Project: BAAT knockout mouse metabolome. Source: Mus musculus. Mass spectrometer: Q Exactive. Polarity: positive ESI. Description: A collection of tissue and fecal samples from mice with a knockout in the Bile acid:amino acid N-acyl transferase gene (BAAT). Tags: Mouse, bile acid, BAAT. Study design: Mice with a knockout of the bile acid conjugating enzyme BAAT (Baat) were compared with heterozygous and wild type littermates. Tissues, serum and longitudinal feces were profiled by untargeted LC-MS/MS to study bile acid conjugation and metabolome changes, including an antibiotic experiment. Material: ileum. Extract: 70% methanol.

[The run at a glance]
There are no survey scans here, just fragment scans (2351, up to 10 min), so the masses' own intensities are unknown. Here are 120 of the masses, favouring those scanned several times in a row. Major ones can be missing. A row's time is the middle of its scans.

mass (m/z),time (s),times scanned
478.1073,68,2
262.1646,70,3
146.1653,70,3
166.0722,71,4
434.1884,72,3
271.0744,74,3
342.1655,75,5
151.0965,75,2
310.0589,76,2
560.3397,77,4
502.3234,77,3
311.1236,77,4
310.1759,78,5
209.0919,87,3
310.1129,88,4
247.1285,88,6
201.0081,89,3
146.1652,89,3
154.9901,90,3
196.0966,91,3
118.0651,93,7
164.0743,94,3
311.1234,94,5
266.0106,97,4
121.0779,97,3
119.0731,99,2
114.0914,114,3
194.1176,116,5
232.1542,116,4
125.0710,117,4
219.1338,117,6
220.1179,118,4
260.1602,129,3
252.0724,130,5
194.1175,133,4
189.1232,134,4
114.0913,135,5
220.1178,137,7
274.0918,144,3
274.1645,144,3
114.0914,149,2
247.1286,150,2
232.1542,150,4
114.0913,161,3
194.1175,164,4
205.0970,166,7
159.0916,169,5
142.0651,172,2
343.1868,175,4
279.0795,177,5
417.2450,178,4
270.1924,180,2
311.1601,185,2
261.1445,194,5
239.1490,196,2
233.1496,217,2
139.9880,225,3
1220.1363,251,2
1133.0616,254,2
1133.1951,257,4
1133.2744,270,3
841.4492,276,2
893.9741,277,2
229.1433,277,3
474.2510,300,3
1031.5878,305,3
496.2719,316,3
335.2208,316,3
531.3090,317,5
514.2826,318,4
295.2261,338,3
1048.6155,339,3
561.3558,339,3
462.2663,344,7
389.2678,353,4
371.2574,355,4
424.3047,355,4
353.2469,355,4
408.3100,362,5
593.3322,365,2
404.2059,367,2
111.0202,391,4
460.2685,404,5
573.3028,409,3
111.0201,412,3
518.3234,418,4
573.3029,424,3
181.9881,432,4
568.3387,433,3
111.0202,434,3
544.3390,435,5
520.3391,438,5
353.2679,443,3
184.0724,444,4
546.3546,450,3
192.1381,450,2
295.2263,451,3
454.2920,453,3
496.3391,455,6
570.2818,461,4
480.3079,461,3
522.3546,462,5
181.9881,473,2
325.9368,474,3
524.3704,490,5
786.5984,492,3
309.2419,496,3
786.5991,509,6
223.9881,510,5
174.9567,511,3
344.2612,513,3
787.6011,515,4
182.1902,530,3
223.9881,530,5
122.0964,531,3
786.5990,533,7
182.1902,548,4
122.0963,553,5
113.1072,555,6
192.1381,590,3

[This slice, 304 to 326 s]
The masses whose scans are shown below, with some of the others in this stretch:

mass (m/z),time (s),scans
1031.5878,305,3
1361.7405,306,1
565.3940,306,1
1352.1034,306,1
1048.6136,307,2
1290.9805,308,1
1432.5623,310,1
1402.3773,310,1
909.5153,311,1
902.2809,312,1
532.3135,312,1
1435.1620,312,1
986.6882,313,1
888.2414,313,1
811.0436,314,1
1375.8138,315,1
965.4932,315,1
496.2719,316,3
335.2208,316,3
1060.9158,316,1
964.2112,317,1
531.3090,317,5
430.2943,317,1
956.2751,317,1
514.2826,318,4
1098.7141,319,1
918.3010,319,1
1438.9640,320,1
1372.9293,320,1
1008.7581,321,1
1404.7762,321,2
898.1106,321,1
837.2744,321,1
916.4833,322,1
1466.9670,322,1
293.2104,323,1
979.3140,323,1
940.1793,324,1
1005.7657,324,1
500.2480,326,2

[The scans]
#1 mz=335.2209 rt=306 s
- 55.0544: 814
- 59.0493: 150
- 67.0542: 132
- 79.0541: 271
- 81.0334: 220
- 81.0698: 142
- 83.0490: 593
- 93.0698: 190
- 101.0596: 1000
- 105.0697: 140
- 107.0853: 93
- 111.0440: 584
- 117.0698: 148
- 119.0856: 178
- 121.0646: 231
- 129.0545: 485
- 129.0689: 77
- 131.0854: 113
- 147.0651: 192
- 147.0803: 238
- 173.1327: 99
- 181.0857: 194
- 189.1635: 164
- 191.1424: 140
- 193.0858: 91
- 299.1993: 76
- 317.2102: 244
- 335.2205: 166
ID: Ion formula C20H31O4+; adduct and structure open.
Chance of each structure:
- 25% PGI2, CCCCCC(O)C=CC1C(O)CC2OC(=CCCCC(=O)O)CC21 as [M+H-H2O]+
- 8% 6-keto-PGF1a, CCCCCC(O)C=CC1C(O)CC(O)C1CC(=O)CCCCC(=O)O as [M+H-2H2O]+
- 67% something else
Fragment ions:
- 55.0544 C4H7+
- 59.0493 C3H7O+
- 67.0542 C5H7+
- 79.0541 C6H7+
- 81.0334 C5H5O+
- 81.0698 C6H9+
- 83.0490 C5H7O+
- 93.0698 C7H9+
- 101.0596 C5H9O2+
- 105.0697 C8H9+
- 107.0853 C8H11+
- 111.0440 C6H7O2+
- 117.0698 C9H9+
- 119.0856 C9H11+
- 121.0646 C8H9O+
- 129.0545 C6H9O3+
- 129.0689 C10H9+
- 131.0854 C10H11+
- 147.0651 C6H11O4+
- 147.0803 C10H11O+
- 173.1327 C13H17+
- 181.0857 C10H13O3+
- 189.1635 C14H21+
- 191.1424 C13H19O+
- 193.0858 C11H13O3+
- 299.1993 C20H27O2+ (2 H2O lost)
- 317.2102 C20H29O3+ (H2O lost)
- 335.2205 C20H31O4+ (precursor)

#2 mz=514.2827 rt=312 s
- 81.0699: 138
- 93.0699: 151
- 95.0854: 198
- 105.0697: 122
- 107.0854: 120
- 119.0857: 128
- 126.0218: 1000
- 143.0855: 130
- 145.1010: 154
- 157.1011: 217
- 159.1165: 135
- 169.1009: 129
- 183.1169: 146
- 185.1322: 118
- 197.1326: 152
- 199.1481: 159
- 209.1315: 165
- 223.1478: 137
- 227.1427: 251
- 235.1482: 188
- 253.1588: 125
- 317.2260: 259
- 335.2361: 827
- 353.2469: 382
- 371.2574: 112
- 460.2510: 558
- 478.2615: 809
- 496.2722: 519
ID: Ion formula C26H44NO7S+; adduct and structure open. Likely class: Steroids and steroid derivatives.
Fragment ions:
- 81.0699 C6H9+
- 93.0699 C7H9+
- 95.0854 C7H11+
- 105.0697 C8H9+
- 107.0854 C8H11+
- 119.0857 C9H11+
- 126.0218 C2H8NO3S+
- 143.0855 C11H11+
- 145.1010 C11H13+
- 157.1011 C12H13+
- 159.1165 C12H15+
- 169.1009 C13H13+
- 183.1169 C14H15+
- 185.1322 C14H17+
- 197.1326 C15H17+
- 199.1481 C15H19+
- 209.1315 C16H17+
- 223.1478 C17H19+
- 227.1427 C16H19O+
- 235.1482 C18H19+
- 253.1588 C18H21O+
- 317.2260 C24H29+
- 335.2361 C24H31O+
- 353.2469 C24H33O2+
- 371.2574 C24H35O3+
- 460.2510 C26H38NO4S+ (3 H2O lost)
- 478.2615 C26H40NO5S+ (2 H2O lost)
- 496.2722 C26H42NO6S+ (H2O lost)

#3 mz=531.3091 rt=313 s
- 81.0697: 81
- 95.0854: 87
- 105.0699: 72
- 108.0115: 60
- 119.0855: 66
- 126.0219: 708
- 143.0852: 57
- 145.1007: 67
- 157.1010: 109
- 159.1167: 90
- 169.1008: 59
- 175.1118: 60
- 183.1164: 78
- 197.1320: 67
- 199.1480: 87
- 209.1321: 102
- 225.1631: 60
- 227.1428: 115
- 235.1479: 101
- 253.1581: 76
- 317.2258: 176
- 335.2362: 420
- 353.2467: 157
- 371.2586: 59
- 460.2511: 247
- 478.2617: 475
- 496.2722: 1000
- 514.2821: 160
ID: Level 3: related to the [M+NH4]+ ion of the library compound, CC(CCC(=O)O)C1CCC2C3C(O)CC4CC(NCCS(=O)(=O)O)CCC4(C)C3CC(O)C12C, with -H2 (-2.0157 Da). (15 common, 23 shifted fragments) That gives C26H43NO7S ([M+NH4]+). Most simply two fewer hydrogens (one more ring or double bond), position undetermined. The scaffold is a hypothesis.
Fragment ions:
- 81.0697 C6H9+
- 95.0854 C7H11+
- 105.0699 C8H9+
- 108.0115 C2H6NO2S+
- 119.0855 C9H11+
- 126.0219 C2H8NO3S+
- 143.0852 C11H11+
- 145.1007 C11H13+
- 157.1010 C12H13+
- 159.1167 C12H15+
- 169.1008 C13H13+
- 183.1164 C14H15+
- 197.1320 C15H17+
- 199.1480 C15H19+
- 225.1631 C17H21+
- 227.1428 C16H19O+
- 460.2511 C26H38NO4S+
- 478.2617 C26H40NO5S+ (2 H2O + NH3 lost)
- 496.2722 C26H42NO6S+ (H2O + NH3 lost)
- 514.2821 C26H44NO7S+ (NH3 lost)

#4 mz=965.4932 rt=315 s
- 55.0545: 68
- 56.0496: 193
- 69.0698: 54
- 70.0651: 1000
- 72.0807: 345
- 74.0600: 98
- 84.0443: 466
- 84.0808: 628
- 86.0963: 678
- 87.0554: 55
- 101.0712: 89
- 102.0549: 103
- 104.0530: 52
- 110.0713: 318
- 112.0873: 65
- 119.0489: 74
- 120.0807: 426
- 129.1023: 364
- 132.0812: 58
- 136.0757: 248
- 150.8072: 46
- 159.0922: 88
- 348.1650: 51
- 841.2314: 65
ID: Low-mass fragments fit 136.0757 C8H10NO+, 132.0812 C9H10N+, 129.1023 C6H13N2O+, 120.0807 C8H10N+, 110.0713 C5H8N3+, 102.0549 C4H8NO2+, 101.0712 C4H9N2O+, 87.0554 C3H7N2O+, 86.0963 C5H12N+, 84.0808 C5H10N+, 84.0443 C4H6NO+, 74.0600 C3H8NO+, 72.0807 C4H10N+, 70.0651 C4H8N+, 69.0698 C5H9+, 56.0496 C3H6N+, 55.0545 C4H7+. Commonly read as 136.0757 (tyrosine immonium), 120.0807 (phenylalanine immonium), 110.0713 (histidine immonium), though other structures fit.

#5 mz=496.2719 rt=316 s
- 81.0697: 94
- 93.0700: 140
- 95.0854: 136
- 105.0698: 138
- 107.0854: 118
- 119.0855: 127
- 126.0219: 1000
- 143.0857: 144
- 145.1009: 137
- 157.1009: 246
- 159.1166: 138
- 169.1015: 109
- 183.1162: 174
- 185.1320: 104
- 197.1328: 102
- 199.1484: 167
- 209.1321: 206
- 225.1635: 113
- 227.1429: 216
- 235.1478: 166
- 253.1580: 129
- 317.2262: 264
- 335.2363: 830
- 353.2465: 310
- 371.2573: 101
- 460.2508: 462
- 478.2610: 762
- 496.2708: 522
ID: Elutes with scan 3, and together they fit one molecule, C26H43NO7S, as [M+NH4]+ there and [M+H-H2O]+ here. So this ion is probably C26H42NO6S+.
Fragment ions:
- 81.0697 C6H9+
- 93.0700 C7H9+
- 95.0854 C7H11+
- 105.0698 C8H9+
- 107.0854 C8H11+
- 119.0855 C9H11+
- 126.0219 C2H8NO3S+
- 143.0857 C11H11+
- 145.1009 C11H13+
- 157.1009 C12H13+
- 159.1166 C12H15+
- 169.1015 C13H13+
- 183.1162 C14H15+
- 185.1320 C14H17+
- 197.1328 C15H17+
- 199.1484 C15H19+
- 209.1321 C16H17+
- 225.1635 C17H21+
- 227.1429 C16H19O+
- 235.1478 C18H19+
- 253.1580 C18H21O+
- 317.2262 C24H29+
- 335.2363 C24H31O+
- 353.2465 C24H33O2+
- 371.2573 C24H35O3+
- 460.2508 C26H38NO4S+ (2 H2O lost)
- 478.2610 C26H40NO5S+ (H2O lost)
- 496.2708 C26H42NO6S+ (precursor)

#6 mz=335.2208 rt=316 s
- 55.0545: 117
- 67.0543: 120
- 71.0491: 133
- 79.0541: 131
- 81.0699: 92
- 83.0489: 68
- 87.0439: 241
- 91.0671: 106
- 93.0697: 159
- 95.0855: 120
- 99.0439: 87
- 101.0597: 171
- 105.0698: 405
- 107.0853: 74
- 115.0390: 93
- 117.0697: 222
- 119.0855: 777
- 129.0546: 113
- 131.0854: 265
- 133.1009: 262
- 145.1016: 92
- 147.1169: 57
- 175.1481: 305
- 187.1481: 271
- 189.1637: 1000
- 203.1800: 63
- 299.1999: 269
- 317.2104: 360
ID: Ion formula C20H31O4+; adduct and structure open.
Fragment ions:
- 55.0545 C4H7+
- 67.0543 C5H7+
- 71.0491 C4H7O+
- 79.0541 C6H7+
- 81.0699 C6H9+
- 83.0489 C5H7O+
- 87.0439 C4H7O2+
- 93.0697 C7H9+
- 95.0855 C7H11+
- 99.0439 C5H7O2+
- 101.0597 C5H9O2+
- 105.0698 C8H9+
- 107.0853 C8H11+
- 115.0390 C5H7O3+
- 117.0697 C9H9+
- 119.0855 C9H11+
- 129.0546 C6H9O3+
- 131.0854 C10H11+
- 133.1009 C10H13+
- 145.1016 C11H13+
- 147.1169 C11H15+
- 175.1481 C13H19+
- 187.1481 C14H19+
- 189.1637 C14H21+
- 203.1800 C15H23+
- 299.1999 C20H27O2+ (2 H2O lost)
- 317.2104 C20H29O3+ (H2O lost)

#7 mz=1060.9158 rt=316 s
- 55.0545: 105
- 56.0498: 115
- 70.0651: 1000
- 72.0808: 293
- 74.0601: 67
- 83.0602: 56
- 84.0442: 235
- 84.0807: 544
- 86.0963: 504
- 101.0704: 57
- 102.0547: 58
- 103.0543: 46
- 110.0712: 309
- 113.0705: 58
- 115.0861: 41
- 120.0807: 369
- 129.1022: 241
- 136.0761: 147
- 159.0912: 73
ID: Low-mass fragments fit 159.0912 C10H11N2+, 136.0761 C8H10NO+, 129.1022 C6H13N2O+, 120.0807 C8H10N+, 113.0705 C5H9N2O+, 110.0712 C5H8N3+, 102.0547 C4H8NO2+, 101.0704 C4H9N2O+, 86.0963 C5H12N+, 84.0807 C5H10N+, 84.0442 C4H6NO+, 83.0602 C4H7N2+, 74.0601 C3H8NO+, 72.0808 C4H10N+, 70.0651 C4H8N+, 56.0498 C3H6N+, 55.0545 C4H7+. Commonly read as 120.0807 (phenylalanine immonium), 110.0712 (histidine immonium), 86.0963 (leucine or isoleucine immonium), though other structures fit.

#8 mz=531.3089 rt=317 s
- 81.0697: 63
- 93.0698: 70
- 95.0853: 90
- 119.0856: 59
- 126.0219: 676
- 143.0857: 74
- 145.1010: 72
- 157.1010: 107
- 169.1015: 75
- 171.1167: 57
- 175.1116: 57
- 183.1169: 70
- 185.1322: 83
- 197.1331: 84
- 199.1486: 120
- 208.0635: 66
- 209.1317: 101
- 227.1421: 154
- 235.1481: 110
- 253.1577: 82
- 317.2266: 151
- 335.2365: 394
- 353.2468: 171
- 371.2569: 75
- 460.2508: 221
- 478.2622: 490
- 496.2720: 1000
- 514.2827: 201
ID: Level 3: related to the [M+NH4]+ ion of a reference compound, CC(CCC(=O)O)C1CCC2C3C(O)CC4CC(NCCS(=O)(=O)O)CCC4(C)C3CC(O)C12C, with -H2 (-2.0157 Da). 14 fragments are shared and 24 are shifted. Likely C26H43NO7S, observed as [M+NH4]+. Reads as two fewer hydrogens (one more ring or double bond). The scaffold is a hypothesis.
Fragment ions:
- 81.0697 C6H9+
- 93.0698 C7H9+
- 95.0853 C7H11+
- 119.0856 C9H11+
- 126.0219 C2H8NO3S+
- 143.0857 C11H11+
- 145.1010 C11H13+
- 157.1010 C12H13+
- 169.1015 C13H13+
- 171.1167 C13H15+
- 183.1169 C14H15+
- 185.1322 C14H17+
- 197.1331 C15H17+
- 199.1486 C15H19+
- 227.1421 C16H19O+
- 317.2266 C24H29+
- 460.2508 C26H38NO4S+
- 478.2622 C26H40NO5S+ (2 H2O + NH3 lost)
- 496.2720 C26H42NO6S+ (H2O + NH3 lost)
- 514.2827 C26H44NO7S+ (NH3 lost)

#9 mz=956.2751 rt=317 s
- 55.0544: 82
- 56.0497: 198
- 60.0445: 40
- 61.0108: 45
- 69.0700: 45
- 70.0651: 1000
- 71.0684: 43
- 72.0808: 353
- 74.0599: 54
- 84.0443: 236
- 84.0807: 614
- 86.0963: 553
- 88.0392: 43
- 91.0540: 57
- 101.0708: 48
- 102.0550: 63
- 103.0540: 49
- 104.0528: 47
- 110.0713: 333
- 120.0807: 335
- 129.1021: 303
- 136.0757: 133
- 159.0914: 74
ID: Low-mass fragments fit 159.0914 C10H11N2+, 136.0757 C8H10NO+, 129.1021 C6H13N2O+, 120.0807 C8H10N+, 110.0713 C5H8N3+, 102.0550 C4H8NO2+, 91.0540 C7H7+, 86.0963 C5H12N+, 84.0807 C5H10N+, 84.0443 C4H6NO+, 74.0599 C3H8NO+, 72.0808 C4H10N+, 70.0651 C4H8N+, 56.0497 C3H6N+, 55.0544 C4H7+. Commonly read as 120.0807 (phenylalanine immonium), 110.0713 (histidine immonium), 86.0963 (leucine or isoleucine immonium), though other structures fit.

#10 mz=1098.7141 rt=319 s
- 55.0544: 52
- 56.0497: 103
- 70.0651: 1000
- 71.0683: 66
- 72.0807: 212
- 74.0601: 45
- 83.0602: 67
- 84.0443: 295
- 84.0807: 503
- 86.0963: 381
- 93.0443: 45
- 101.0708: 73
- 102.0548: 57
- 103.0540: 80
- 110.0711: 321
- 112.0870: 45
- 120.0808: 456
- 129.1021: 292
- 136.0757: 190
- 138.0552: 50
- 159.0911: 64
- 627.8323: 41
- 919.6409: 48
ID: Low-mass fragments fit 159.0911 C10H11N2+, 136.0757 C8H10NO+, 129.1021 C6H13N2O+, 120.0808 C8H10N+, 110.0711 C5H8N3+, 103.0540 C8H7+, 102.0548 C4H8NO2+, 101.0708 C4H9N2O+, 86.0963 C5H12N+, 84.0807 C5H10N+, 84.0443 C4H6NO+, 83.0602 C4H7N2+, 72.0807 C4H10N+, 70.0651 C4H8N+, 56.0497 C3H6N+, 55.0544 C4H7+. Commonly read as 136.0757 (tyrosine immonium), 120.0808 (phenylalanine immonium), 110.0711 (histidine immonium), though other structures fit.

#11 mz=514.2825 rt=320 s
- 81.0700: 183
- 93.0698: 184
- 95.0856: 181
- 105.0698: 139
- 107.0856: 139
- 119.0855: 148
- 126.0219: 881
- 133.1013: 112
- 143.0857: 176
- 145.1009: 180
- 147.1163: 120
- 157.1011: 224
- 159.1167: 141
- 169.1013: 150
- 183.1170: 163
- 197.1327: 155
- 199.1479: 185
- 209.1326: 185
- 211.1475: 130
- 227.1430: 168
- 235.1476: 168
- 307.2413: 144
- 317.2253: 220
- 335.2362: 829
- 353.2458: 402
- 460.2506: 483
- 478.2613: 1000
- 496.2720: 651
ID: Elutes with scan 3, and together they fit one molecule, C26H43NO7S, as [M+NH4]+ there and [M+H]+ here. The ion is then C26H44NO7S+.
Fragment ions:
- 81.0700 C6H9+
- 93.0698 C7H9+
- 95.0856 C7H11+
- 105.0698 C8H9+
- 107.0856 C8H11+
- 119.0855 C9H11+
- 126.0219 C2H8NO3S+
- 133.1013 C10H13+
- 143.0857 C11H11+
- 145.1009 C11H13+
- 147.1163 C11H15+
- 157.1011 C12H13+
- 159.1167 C12H15+
- 169.1013 C13H13+
- 183.1170 C14H15+
- 197.1327 C15H17+
- 199.1479 C15H19+
- 209.1326 C16H17+
- 211.1475 C16H19+
- 227.1430 C16H19O+
- 235.1476 C18H19+
- 307.2413 C23H31+
- 317.2253 C24H29+
- 335.2362 C24H31O+
- 353.2458 C24H33O2+
- 460.2506 C26H38NO4S+ (3 H2O lost)
- 478.2613 C26H40NO5S+ (2 H2O lost)
- 496.2720 C26H42NO6S+ (H2O lost)

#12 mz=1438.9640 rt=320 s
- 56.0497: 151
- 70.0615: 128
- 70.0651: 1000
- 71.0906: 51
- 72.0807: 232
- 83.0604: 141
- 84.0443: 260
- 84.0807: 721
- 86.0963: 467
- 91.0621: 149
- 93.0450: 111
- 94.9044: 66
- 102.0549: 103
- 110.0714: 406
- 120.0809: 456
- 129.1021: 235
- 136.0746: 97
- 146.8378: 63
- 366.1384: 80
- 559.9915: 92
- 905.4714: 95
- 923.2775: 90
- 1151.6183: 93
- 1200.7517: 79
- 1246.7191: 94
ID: Low-mass fragments fit 129.1021 C6H13N2O+, 120.0809 C8H10N+, 110.0714 C5H8N3+, 102.0549 C4H8NO2+, 93.0450 C5H5N2+, 86.0963 C5H12N+, 84.0807 C5H10N+, 84.0443 C4H6NO+, 83.0604 C4H7N2+, 72.0807 C4H10N+, 70.0651 C4H8N+, 56.0497 C3H6N+. Commonly read as 120.0809 (phenylalanine immonium), 110.0714 (histidine immonium), 86.0963 (leucine or isoleucine immonium), though other structures fit.

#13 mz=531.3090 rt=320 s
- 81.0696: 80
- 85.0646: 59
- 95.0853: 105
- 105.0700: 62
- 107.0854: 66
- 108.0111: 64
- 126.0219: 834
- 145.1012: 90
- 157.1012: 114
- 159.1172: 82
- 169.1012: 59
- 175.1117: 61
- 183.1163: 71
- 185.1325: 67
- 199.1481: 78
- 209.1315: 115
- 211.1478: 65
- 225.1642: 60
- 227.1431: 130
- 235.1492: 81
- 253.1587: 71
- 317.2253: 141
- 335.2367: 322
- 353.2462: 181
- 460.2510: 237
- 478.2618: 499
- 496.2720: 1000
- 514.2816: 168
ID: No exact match. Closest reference: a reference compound, CC(CCC(=O)O)C1CCC2C3C(O)CC4CC(NCCS(=O)(=O)O)CCC4(C)C3CC(O)C12C ([M+NH4]+ 533.3255), shifted by -2.0157 (-H2). (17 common, 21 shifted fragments) Formula C26H43NO7S, [M+NH4]+. Probably two fewer hydrogens (one more ring or double bond); the site is not known. The link is tentative.
Fragment ions:
- 81.0696 C6H9+
- 95.0853 C7H11+
- 105.0700 C8H9+
- 107.0854 C8H11+
- 108.0111 C2H6NO2S+
- 126.0219 C2H8NO3S+
- 145.1012 C11H13+
- 157.1012 C12H13+
- 159.1172 C12H15+
- 169.1012 C13H13+
- 183.1163 C14H15+
- 185.1325 C14H17+
- 199.1481 C15H19+
- 211.1478 C16H19+
- 225.1642 C17H21+
- 227.1431 C16H19O+
- 460.2510 C26H38NO4S+
- 478.2618 C26H40NO5S+ (2 H2O + NH3 lost)
- 496.2720 C26H42NO6S+ (H2O + NH3 lost)
- 514.2816 C26H44NO7S+ (NH3 lost)

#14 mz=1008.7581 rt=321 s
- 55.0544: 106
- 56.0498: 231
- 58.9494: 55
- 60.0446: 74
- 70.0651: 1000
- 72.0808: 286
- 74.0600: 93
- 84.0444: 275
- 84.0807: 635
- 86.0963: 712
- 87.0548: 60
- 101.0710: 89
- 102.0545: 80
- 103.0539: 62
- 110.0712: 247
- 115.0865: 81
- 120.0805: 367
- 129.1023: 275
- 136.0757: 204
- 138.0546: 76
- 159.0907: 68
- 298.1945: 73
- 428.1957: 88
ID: Low-mass fragments fit 138.0546 C7H8NO2+, 136.0757 C8H10NO+, 129.1023 C6H13N2O+, 120.0805 C8H10N+, 115.0865 C5H11N2O+, 110.0712 C5H8N3+, 103.0539 C8H7+, 102.0545 C4H8NO2+, 101.0710 C4H9N2O+, 87.0548 C3H7N2O+, 86.0963 C5H12N+, 84.0807 C5H10N+, 84.0444 C4H6NO+, 74.0600 C3H8NO+, 72.0808 C4H10N+, 70.0651 C4H8N+, 60.0446 C2H6NO+, 56.0498 C3H6N+, 55.0544 C4H7+. Commonly read as 136.0757 (tyrosine immonium), 120.0805 (phenylalanine immonium), 110.0712 (histidine immonium), though other structures fit.

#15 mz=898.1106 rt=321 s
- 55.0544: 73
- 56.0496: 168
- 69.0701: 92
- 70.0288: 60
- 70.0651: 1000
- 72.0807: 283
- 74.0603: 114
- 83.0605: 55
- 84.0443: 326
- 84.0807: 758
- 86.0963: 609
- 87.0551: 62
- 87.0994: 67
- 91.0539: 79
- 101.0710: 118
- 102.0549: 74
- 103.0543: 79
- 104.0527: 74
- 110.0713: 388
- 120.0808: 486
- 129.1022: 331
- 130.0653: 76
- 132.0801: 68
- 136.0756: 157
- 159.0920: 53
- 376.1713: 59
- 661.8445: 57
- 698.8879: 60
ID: Low-mass fragments fit 159.0920 C10H11N2+, 136.0756 C8H10NO+, 132.0801 C9H10N+, 130.0653 C9H8N+, 129.1022 C6H13N2O+, 120.0808 C8H10N+, 110.0713 C5H8N3+, 103.0543 C8H7+, 102.0549 C4H8NO2+, 101.0710 C4H9N2O+, 91.0539 C7H7+, 87.0551 C3H7N2O+, 86.0963 C5H12N+, 84.0807 C5H10N+, 84.0443 C4H6NO+, 83.0605 C4H7N2+, 74.0603 C3H8NO+, 72.0807 C4H10N+, 70.0651 C4H8N+, 70.0288 C3H4NO+, 69.0701 C5H9+, 56.0496 C3H6N+, 55.0544 C4H7+. Commonly read as 136.0756 (tyrosine immonium), 120.0808 (phenylalanine immonium), 110.0713 (histidine immonium), though other structures fit.

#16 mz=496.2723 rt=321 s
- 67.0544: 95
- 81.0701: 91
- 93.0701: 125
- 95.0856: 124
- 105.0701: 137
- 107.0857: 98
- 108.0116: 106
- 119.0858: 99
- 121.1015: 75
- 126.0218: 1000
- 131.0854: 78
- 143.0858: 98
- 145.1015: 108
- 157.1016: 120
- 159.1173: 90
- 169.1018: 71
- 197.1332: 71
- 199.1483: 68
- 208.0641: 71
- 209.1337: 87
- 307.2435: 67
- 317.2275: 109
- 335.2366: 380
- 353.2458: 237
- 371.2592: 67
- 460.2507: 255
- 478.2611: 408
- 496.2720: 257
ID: Comes out with scan 3, and together they fit one molecule, C26H43NO7S, as [M+NH4]+ there and [M+H-H2O]+ here. The ion is then C26H42NO6S+.
Fragment ions:
- 67.0544 C5H7+
- 81.0701 C6H9+
- 93.0701 C7H9+
- 95.0856 C7H11+
- 105.0701 C8H9+
- 107.0857 C8H11+
- 108.0116 C2H6NO2S+
- 119.0858 C9H11+
- 121.1015 C9H13+
- 126.0218 C2H8NO3S+
- 131.0854 C10H11+
- 143.0858 C11H11+
- 145.1015 C11H13+
- 157.1016 C12H13+
- 159.1173 C12H15+
- 169.1018 C13H13+
- 197.1332 C15H17+
- 199.1483 C15H19+
- 208.0641 C7H14NO4S+
- 335.2366 C24H31O+
- 353.2458 C24H33O2+
- 460.2507 C26H38NO4S+ (2 H2O lost)
- 478.2611 C26H40NO5S+ (H2O lost)
- 496.2720 C26H42NO6S+ (precursor)

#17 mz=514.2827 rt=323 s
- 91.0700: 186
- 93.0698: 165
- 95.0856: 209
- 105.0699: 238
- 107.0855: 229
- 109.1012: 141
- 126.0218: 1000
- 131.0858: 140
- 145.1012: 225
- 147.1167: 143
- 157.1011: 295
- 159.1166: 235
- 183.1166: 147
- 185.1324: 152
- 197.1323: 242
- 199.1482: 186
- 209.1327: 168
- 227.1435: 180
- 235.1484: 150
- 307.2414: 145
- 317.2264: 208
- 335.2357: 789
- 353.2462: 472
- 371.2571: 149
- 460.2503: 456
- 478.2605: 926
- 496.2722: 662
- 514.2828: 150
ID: Appears at about the same time as scan 3, and the two masses fit one molecule, C26H43NO7S, as [M+NH4]+ there and [M+H]+ here. The ion is then C26H44NO7S+.
Fragment ions:
- 93.0698 C7H9+
- 95.0856 C7H11+
- 105.0699 C8H9+
- 107.0855 C8H11+
- 109.1012 C8H13+
- 126.0218 C2H8NO3S+
- 131.0858 C10H11+
- 145.1012 C11H13+
- 147.1167 C11H15+
- 157.1011 C12H13+
- 159.1166 C12H15+
- 183.1166 C14H15+
- 185.1324 C14H17+
- 197.1323 C15H17+
- 199.1482 C15H19+
- 209.1327 C16H17+
- 227.1435 C16H19O+
- 235.1484 C18H19+
- 307.2414 C23H31+
- 317.2264 C24H29+
- 335.2357 C24H31O+
- 353.2462 C24H33O2+
- 371.2571 C24H35O3+
- 460.2503 C26H38NO4S+ (3 H2O lost)
- 478.2605 C26H40NO5S+ (2 H2O lost)
- 496.2722 C26H42NO6S+ (H2O lost)
- 514.2828 C26H44NO7S+ (precursor)

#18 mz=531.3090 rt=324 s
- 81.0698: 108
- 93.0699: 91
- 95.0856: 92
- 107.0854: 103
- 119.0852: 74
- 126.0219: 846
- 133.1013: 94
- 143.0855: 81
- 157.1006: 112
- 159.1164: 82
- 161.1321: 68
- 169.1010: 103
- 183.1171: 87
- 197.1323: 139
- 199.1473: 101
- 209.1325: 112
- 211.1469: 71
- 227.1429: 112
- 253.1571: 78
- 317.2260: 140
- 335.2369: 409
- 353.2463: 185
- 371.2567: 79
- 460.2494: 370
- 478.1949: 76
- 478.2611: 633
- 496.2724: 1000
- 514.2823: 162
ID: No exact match. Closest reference: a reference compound, CC(CCC(=O)O)C1CCC2C3C(O)CC4CC(NCCS(=O)(=O)O)CCC4(C)C3CC(O)C12C ([M+NH4]+ 533.3255), shifted by -2.0157 (-H2). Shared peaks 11, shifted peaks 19. Ion C26H47N2O7S+, neutral C26H43NO7S. Most simply two fewer hydrogens (one more ring or double bond), position undetermined. Treat the relationship as a lead only.
Fragment ions:
- 81.0698 C6H9+
- 93.0699 C7H9+
- 95.0856 C7H11+
- 107.0854 C8H11+
- 119.0852 C9H11+
- 126.0219 C2H8NO3S+
- 133.1013 C10H13+
- 143.0855 C11H11+
- 157.1006 C12H13+
- 159.1164 C12H15+
- 161.1321 C12H17+
- 169.1010 C13H13+
- 183.1171 C14H15+
- 197.1323 C15H17+
- 199.1473 C15H19+
- 211.1469 C16H19+
- 227.1429 C16H19O+
- 253.1571 C10H25N2O3S+
- 460.2494 C26H38NO4S+
- 478.2611 C26H40NO5S+ (2 H2O + NH3 lost)
- 496.2724 C26H42NO6S+ (H2O + NH3 lost)
- 514.2823 C26H44NO7S+ (NH3 lost)

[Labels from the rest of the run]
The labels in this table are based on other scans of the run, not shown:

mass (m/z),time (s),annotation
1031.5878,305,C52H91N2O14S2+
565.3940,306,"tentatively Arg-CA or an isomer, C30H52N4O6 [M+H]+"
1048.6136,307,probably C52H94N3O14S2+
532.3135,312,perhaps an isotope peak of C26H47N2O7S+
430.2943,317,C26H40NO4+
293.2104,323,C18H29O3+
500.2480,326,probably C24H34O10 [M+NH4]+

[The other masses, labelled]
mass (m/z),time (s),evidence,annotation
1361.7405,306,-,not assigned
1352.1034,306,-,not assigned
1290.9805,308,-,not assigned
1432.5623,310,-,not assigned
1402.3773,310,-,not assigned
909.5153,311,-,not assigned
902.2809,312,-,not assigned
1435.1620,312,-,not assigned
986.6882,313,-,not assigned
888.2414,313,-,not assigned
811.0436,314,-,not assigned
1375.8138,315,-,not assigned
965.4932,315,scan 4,not assigned
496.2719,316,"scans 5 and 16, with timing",probably [M+H-H2O]+ of the molecule that gives 531.3090 (C26H43NO7S)
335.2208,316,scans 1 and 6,C20H31O4+
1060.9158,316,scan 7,not assigned
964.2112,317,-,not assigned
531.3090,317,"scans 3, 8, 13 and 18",probably C26H43NO7S [M+NH4]+
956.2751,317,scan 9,not assigned
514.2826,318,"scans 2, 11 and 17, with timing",probably [M+H]+ of the molecule that gives 531.3090 (C26H43NO7S)
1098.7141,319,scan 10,not assigned
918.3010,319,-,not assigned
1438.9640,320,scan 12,not assigned
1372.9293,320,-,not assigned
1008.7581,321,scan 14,not assigned
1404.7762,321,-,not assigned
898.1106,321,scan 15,not assigned
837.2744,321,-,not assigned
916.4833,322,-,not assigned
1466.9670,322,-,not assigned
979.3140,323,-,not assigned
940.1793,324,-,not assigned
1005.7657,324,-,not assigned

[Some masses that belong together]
- At 317 s, 3 masses probably come from one molecule, C26H43NO7S: 531.3090 [M+NH4]+, 514.2826 [M+H]+ and 496.2719 [M+H-H2O]+.